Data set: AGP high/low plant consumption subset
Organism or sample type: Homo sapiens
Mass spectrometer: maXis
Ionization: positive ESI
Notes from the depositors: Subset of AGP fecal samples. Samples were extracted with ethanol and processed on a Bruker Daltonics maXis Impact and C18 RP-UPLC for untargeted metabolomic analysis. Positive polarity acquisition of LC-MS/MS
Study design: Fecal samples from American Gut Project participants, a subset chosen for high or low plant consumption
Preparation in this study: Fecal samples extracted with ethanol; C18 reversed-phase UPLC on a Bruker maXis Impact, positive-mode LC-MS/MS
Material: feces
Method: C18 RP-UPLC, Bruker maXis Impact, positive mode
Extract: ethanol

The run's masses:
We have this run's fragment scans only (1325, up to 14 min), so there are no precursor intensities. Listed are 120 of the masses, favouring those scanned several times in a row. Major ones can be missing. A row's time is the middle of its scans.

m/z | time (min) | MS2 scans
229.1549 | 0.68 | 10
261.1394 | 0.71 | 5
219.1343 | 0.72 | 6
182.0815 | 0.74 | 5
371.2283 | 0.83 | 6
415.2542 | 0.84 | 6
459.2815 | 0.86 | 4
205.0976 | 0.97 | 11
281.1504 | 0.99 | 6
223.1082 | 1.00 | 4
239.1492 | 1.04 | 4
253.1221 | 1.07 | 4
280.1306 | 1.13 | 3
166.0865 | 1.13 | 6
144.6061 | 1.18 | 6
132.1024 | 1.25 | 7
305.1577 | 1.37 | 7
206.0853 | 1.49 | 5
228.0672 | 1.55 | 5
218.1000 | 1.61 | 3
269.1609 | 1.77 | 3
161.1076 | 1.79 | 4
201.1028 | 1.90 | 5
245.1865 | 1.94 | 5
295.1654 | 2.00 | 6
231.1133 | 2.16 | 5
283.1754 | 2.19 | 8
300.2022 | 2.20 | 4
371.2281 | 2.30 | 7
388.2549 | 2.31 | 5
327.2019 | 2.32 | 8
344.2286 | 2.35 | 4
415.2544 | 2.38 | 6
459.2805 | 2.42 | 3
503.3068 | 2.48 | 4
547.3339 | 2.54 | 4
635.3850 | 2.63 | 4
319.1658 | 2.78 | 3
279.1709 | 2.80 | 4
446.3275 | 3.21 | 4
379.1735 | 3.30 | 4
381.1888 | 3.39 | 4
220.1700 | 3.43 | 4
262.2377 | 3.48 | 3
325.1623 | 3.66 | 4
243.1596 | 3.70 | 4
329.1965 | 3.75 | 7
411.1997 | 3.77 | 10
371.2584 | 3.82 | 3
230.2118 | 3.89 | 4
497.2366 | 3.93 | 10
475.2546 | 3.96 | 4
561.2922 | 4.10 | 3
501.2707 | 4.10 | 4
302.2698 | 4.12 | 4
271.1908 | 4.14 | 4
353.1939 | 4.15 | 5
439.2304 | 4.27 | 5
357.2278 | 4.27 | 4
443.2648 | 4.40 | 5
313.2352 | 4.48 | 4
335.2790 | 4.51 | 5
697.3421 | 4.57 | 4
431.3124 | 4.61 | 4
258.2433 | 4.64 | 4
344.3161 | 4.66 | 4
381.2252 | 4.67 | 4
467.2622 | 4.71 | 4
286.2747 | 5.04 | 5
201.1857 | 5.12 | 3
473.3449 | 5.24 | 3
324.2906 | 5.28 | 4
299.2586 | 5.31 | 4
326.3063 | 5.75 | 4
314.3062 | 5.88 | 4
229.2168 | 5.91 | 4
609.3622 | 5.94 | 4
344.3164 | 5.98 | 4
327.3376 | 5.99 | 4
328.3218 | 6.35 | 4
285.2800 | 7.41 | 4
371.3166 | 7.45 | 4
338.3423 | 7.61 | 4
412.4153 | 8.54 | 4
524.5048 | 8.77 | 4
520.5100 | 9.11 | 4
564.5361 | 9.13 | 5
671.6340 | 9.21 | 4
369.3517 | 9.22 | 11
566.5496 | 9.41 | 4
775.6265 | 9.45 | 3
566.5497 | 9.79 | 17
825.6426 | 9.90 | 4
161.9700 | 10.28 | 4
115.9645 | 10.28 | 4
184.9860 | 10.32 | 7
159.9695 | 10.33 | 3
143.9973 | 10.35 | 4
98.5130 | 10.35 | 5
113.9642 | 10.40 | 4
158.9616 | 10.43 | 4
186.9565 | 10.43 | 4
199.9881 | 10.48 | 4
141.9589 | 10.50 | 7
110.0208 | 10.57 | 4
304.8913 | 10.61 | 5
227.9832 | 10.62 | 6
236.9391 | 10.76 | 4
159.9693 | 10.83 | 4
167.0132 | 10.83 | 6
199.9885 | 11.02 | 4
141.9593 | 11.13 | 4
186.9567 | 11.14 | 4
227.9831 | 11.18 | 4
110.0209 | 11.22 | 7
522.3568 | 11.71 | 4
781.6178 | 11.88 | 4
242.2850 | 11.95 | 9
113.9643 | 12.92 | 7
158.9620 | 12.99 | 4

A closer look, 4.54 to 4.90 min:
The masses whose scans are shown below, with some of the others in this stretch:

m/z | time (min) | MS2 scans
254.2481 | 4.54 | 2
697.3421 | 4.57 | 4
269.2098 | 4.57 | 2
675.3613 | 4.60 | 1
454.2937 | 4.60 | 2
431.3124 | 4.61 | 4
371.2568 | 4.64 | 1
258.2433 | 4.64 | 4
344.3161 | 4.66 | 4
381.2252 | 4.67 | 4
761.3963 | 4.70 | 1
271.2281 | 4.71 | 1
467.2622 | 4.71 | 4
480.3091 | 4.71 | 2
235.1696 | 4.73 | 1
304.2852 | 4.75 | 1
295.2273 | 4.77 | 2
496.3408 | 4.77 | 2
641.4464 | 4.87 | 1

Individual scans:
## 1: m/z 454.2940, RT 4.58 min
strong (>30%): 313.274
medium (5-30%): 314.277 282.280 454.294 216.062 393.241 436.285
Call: [M+H]+ of LPE 16:0, C21H44NO7P (rule-based lipid annotation).
Peak formulas, by exact mass: 282.280 = C18H36NO+; 313.274 = C19H37O3+; 393.241 = C19H38O6P+ (C2H7NO lost); 454.294 = C21H45NO7P+ (precursor)

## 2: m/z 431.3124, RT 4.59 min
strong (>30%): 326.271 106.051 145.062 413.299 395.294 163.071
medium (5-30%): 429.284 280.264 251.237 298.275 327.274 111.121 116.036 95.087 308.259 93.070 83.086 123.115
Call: Ion formula C22H43N2O6+; adduct and structure open. A better scan would help confirm this.

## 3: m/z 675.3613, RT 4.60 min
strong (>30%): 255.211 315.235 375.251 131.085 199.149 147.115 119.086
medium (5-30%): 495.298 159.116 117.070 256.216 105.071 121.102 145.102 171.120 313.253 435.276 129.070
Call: Neutral losses: C6H12O6 to 495.298. Low-mass fragments fit 145.102 C11H13+, 131.085 C10H11+, 129.070 C10H9+, 119.086 C9H11+, 117.070 C9H9+.

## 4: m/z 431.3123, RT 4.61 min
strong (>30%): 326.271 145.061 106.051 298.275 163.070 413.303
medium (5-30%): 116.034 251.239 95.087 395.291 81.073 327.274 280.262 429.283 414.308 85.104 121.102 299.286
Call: Likely formula C22H42N2O6 ([M+H]+, ion C22H43N2O6+). (p = 0.96). Class: Carboxylic acids and derivatives.
Structure candidates for C22H42N2O6 [M+H]+, most likely first: N-3-hydroxy-13-methyl-hexadecanoyl glycyl-serine, CC(C)CCCCCCCCCCCC(O)CC(=O)NCC(=O)NC(CO)C(=O)O: 0.46; CCCCCCCCCCCCCCC(O)CC(=O)NCC(=O)NC(CO)C(=O)O (in silico): 0.04; other: 0.50
Peak formulas, by exact mass: 106.051 = C3H8NO3+; 116.034 = C4H6NO3+; 121.102 = C9H13+; 145.061 = C5H9N2O3+; 298.275 = C18H36NO2+; 326.271 = C19H36NO3+; 395.291 = C22H39N2O4+ (2 H2O lost); 413.303 = C22H41N2O5+ (H2O lost)

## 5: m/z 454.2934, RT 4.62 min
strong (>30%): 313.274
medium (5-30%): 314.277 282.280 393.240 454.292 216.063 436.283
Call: Lipid: LPE 16:0 (C21H44NO7P, [M+H]+).
Peak formulas, by exact mass: 216.063 = C5H15NO6P+; 282.280 = C18H36NO+; 313.274 = C19H37O3+; 393.240 = C19H38O6P+ (C2H7NO lost); 436.283 = C21H43NO6P+ (H2O lost); 454.292 = C21H45NO7P+ (precursor)

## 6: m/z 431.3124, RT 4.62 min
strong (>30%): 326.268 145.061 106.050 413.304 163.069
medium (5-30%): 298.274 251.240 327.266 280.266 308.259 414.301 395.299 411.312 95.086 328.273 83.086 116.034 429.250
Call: Likely formula C22H42N2O6 ([M+H]+, ion C22H43N2O6+). (p = 0.96). Class: Carboxylic acids and derivatives.
Structure candidates for C22H42N2O6 [M+H]+, most likely first: N-3-hydroxy-13-methyl-hexadecanoyl glycyl-serine, CC(C)CCCCCCCCCCCC(O)CC(=O)NCC(=O)NC(CO)C(=O)O: 0.46; CCCCCCCCCCCCCCC(O)CC(=O)NCC(=O)NC(CO)C(=O)O (in silico): 0.04; other: 0.50
Peak formulas, by exact mass: 83.086 = C6H11+; 95.086 = C7H11+; 106.050 = C3H8NO3+; 116.034 = C4H6NO3+; 145.061 = C5H9N2O3+; 298.274 = C18H36NO2+; 308.259 = C19H34NO2+; 326.268 = C19H36NO3+; 327.266 = C18H35N2O3+

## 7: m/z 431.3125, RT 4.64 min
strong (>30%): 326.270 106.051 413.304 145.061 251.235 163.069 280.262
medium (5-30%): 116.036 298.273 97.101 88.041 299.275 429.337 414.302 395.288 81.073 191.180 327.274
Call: Ion formula C22H43N2O6+; adduct and structure open. A better scan would help confirm this.

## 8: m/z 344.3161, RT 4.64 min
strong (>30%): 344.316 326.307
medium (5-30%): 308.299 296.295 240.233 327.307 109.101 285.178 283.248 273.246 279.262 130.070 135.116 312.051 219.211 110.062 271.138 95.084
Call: Ion formula C20H42NO3+; adduct and structure open. (p = 0.99).
Peak formulas, by exact mass: 109.101 = C8H13+; 240.233 = C15H30NO+; 296.295 = C19H38NO+ (CH4O2 lost); 326.307 = C20H40NO2+ (H2O lost); 344.316 = C20H42NO3+ (precursor)

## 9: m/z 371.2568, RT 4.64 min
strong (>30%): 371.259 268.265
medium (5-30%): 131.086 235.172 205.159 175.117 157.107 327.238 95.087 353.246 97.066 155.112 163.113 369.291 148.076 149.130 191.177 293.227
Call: Ion formula probably C24H35O3+. A better scan would help confirm this.

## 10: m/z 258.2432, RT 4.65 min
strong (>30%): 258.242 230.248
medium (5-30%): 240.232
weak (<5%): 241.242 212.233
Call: Neutral losses: H2O to 240.232, CO to 230.248. Tentative formulas, best first: C15H32NO2+, score 0.92. Top candidate: [M+H]+ of C15H31NO2. Assuming C15H32NO2+: fragments: 240.232 C15H30NO+, 230.248 C14H32NO+.

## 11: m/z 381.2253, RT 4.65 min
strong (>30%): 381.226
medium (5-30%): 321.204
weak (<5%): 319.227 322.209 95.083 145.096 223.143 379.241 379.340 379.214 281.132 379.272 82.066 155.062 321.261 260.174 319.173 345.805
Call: Ion formula probably C19H34NaO6+.

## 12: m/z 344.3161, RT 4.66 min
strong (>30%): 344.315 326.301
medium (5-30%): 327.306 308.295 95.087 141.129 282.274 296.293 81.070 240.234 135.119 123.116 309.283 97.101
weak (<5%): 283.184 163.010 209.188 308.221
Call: Ion formula C20H42NO3+; adduct and structure open.

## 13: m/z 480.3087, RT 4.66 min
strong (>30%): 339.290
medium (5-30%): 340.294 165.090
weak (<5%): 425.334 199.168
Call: Level 3: LPE 18:1 | C23H46NO7P | [M+H]+. The chain is known only by its carbons and double bonds.
Peak formulas, by exact mass: 165.090 = C10H13O2+; 339.290 = C21H39O3+

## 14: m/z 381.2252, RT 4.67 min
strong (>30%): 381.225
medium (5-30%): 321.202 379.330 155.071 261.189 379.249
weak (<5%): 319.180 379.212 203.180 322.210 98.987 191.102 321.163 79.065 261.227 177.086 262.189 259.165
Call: Ion formula probably C19H34NaO6+. A better scan would help confirm this.

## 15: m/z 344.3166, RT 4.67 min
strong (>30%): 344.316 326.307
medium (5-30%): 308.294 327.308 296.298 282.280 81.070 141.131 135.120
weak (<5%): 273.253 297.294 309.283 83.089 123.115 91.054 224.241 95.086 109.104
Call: Likely formula C20H41NO3 ([M+H]+, ion C20H42NO3+). (p = 0.90).
Peak formulas, by exact mass: 81.070 = C6H9+; 91.054 = C7H7+; 95.086 = C7H11+; 282.280 = C18H36NO+ (C2H6O2 lost); 308.294 = C20H38NO+ (2 H2O lost); 326.307 = C20H40NO2+ (H2O lost); 344.316 = C20H42NO3+ (precursor)

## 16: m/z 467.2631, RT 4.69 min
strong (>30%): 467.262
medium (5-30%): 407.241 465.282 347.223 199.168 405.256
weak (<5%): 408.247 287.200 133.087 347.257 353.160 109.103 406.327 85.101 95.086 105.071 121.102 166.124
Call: Ion formula probably C23H40NaO8+. A better scan would help confirm this.

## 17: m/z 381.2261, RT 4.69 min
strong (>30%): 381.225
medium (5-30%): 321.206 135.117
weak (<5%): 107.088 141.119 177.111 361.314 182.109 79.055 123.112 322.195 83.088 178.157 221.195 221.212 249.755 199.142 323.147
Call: Ion formula probably C19H34NaO6+. A better scan would help confirm this.

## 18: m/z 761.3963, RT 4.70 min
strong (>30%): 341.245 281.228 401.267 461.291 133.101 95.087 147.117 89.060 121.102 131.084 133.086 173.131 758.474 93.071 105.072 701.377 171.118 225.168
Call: Neutral losses: C2H4O2 to 701.377. Low-mass fragments fit 171.118 C13H15+, 147.117 C11H15+, 133.086 C6H13O3+, 89.060 C4H9O2+. Commonly read as 133.086 (polyethylene glycol unit), 89.060 (polyethylene glycol unit), though other structures fit.

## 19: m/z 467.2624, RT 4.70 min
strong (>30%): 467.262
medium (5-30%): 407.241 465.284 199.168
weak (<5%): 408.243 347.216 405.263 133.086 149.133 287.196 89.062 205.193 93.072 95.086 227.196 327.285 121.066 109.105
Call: Ion formula probably C23H40NaO8+. A better scan would help confirm this.

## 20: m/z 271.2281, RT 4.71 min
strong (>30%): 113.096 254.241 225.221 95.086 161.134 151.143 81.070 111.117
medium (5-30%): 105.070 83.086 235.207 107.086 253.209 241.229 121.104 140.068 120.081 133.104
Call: Neutral losses: 2 H2O to 235.207. Low-mass fragments fit 113.096 C7H13O+, 111.117 C8H15+, 95.086 C7H11+, 83.086 C6H11+, 81.070 C6H9+.

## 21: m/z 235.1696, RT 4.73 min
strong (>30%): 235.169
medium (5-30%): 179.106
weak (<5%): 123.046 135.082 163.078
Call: Tentatively 3,5-Ditert-butyl-4-hydroxybenzaldehyde, CC(C)(C)c1cc(C=O)cc(C(C)(C)C)c1O (C15H22O2, [M+H]+). A better scan would help confirm this. (p = 0.68).
Structure candidates for C15H22O2 [M+H]+, most likely first: 3,5-Ditert-butyl-4-hydroxybenzaldehyde, CC(C)(C)c1cc(C=O)cc(C(C)(C)C)c1O: 0.68; 3,5-Di-tert-butylsalicylaldehyde, CC(C)(C)c1cc(C=O)c(O)c(C(C)(C)C)c1: 0.17; other: 0.15
Peak formulas, by exact mass: 135.082 = C9H11O+; 179.106 = C11H15O2+ (C4H8 lost); 235.169 = C15H23O2+ (precursor)

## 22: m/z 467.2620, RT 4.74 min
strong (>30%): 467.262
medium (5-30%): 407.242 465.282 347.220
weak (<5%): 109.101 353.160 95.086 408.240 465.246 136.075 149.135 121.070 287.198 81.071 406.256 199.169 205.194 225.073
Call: Ion formula probably C23H40NaO8+. (p = 0.80).
Peak formulas, by exact mass: 81.071 = C6H9+; 95.086 = C7H11+; 109.101 = C8H13+; 199.169 = C12H23O2+; 287.198 = C17H28NaO2+; 347.220 = C19H32NaO4+; 407.242 = C21H36NaO6+ (C2H4O2 lost); 467.262 = C23H40NaO8+ (precursor)

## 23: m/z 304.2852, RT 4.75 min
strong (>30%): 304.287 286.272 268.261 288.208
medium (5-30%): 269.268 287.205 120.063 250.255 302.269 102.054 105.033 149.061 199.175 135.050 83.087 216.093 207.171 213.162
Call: Ion formula probably C17H38NO3+.

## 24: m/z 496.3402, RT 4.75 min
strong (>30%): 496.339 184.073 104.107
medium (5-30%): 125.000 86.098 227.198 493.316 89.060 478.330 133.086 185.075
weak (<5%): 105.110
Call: lysophosphatidylcholine; LPC 16:0; C24H50NO7P; [M+H]+. The spectrum gives chain length, not branching or attachment site.
Peak formulas, by exact mass: 104.107 = C5H14NO+; 125.000 = C2H6O4P+; 184.073 = C5H15NO4P+; 478.330 = C24H49NO6P+ (H2O lost); 496.339 = C24H51NO7P+ (precursor)

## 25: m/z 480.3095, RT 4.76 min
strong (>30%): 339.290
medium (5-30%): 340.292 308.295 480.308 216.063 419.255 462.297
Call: Lipid: LPE 18:1 (C23H46NO7P, [M+H]+). Double-bond position and branching are not determined.
Peak formulas, by exact mass: 216.063 = C5H15NO6P+; 308.295 = C20H38NO+; 339.290 = C21H39O3+; 419.255 = C21H40O6P+ (C2H7NO lost); 462.297 = C23H45NO6P+ (H2O lost); 480.308 = C23H47NO7P+ (precursor)

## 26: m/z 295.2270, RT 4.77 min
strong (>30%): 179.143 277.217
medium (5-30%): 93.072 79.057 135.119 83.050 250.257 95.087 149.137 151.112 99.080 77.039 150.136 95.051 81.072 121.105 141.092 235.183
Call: Ion formula C18H31O3+; adduct and structure open. (p = 1.00).
Peak formulas, by exact mass: 77.039 = C6H5+; 99.080 = C6H11O+; 141.092 = C8H13O2+; 151.112 = C10H15O+; 179.143 = C12H19O+; 277.217 = C18H29O2+ (H2O lost)

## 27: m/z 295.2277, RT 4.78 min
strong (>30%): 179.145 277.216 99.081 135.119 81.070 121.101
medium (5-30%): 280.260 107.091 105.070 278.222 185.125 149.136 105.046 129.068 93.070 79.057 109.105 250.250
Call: Ion formula C18H31O3+; adduct and structure open. A better scan would help confirm this. Much of the strong signal is not assigned to this ion.

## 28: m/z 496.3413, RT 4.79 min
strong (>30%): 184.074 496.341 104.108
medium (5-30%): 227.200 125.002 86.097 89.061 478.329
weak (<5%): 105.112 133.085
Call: lysophosphatidylcholine; LPC 16:0; C24H50NO7P; [M+H]+.
Peak formulas, by exact mass: 86.097 = C5H12N+; 104.108 = C5H14NO+; 184.074 = C5H15NO4P+; 227.200 = C14H27O2+; 478.329 = C24H49NO6P+ (H2O lost); 496.341 = C24H51NO7P+ (precursor)

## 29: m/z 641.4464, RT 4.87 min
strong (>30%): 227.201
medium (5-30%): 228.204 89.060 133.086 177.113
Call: Tentatively CCCCCCCCCCCC(=O)OCCOCCOCCOCCOCCOCCOCCOCCOCCOCCO or a related isomer (C32H64O12, [M+H]+). (p = 0.52). Class: Fatty Acyls.
Structure candidates for C32H64O12 [M+H]+, most likely first: CCCCCCCCCCCC(=O)OCCOCCOCCOCCOCCOCCOCCOCCOCCOCCO: 0.46; other: 0.54
Peak formulas, by exact mass: 89.060 = C4H9O2+; 133.086 = C6H13O3+; 177.113 = C8H17O4+; 227.201 = C14H27O2+

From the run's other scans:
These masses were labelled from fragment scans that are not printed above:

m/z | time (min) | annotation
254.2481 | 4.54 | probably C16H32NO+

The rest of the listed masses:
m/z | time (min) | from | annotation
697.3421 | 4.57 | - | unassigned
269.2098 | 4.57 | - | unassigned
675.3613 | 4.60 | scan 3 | unassigned
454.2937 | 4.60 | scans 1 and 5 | LPE 16:0, C21H44NO7P [M+H]+
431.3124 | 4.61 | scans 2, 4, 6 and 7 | probably C22H42N2O6 [M+H]+
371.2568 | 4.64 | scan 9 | tentatively C24H35O3+
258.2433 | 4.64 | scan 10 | unassigned
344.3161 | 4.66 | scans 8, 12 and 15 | probably C20H41NO3 [M+H]+
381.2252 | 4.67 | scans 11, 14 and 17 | tentatively C19H34NaO6+
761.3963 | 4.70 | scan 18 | unassigned
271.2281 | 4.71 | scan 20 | unassigned
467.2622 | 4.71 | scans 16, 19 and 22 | tentatively C23H40NaO8+
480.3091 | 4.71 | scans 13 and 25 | LPE 18:1, C23H46NO7P [M+H]+
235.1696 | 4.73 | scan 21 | tentatively 3,5-Ditert-butyl-4-hydroxybenzaldehyde, C15H22O2 [M+H]+, usually a lab contaminant
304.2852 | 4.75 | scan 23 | tentatively C17H38NO3+
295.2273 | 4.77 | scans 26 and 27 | C18H31O3+
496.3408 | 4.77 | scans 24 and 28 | LPC 16:0, C24H50NO7P [M+H]+
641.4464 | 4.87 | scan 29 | tentatively CCCCCCCCCCCC(=O)OCCOCCOCCOCCOCCOCCOCCOCCOCCOCCO or an isomer, C32H64O12 [M+H]+, usually a lab contaminant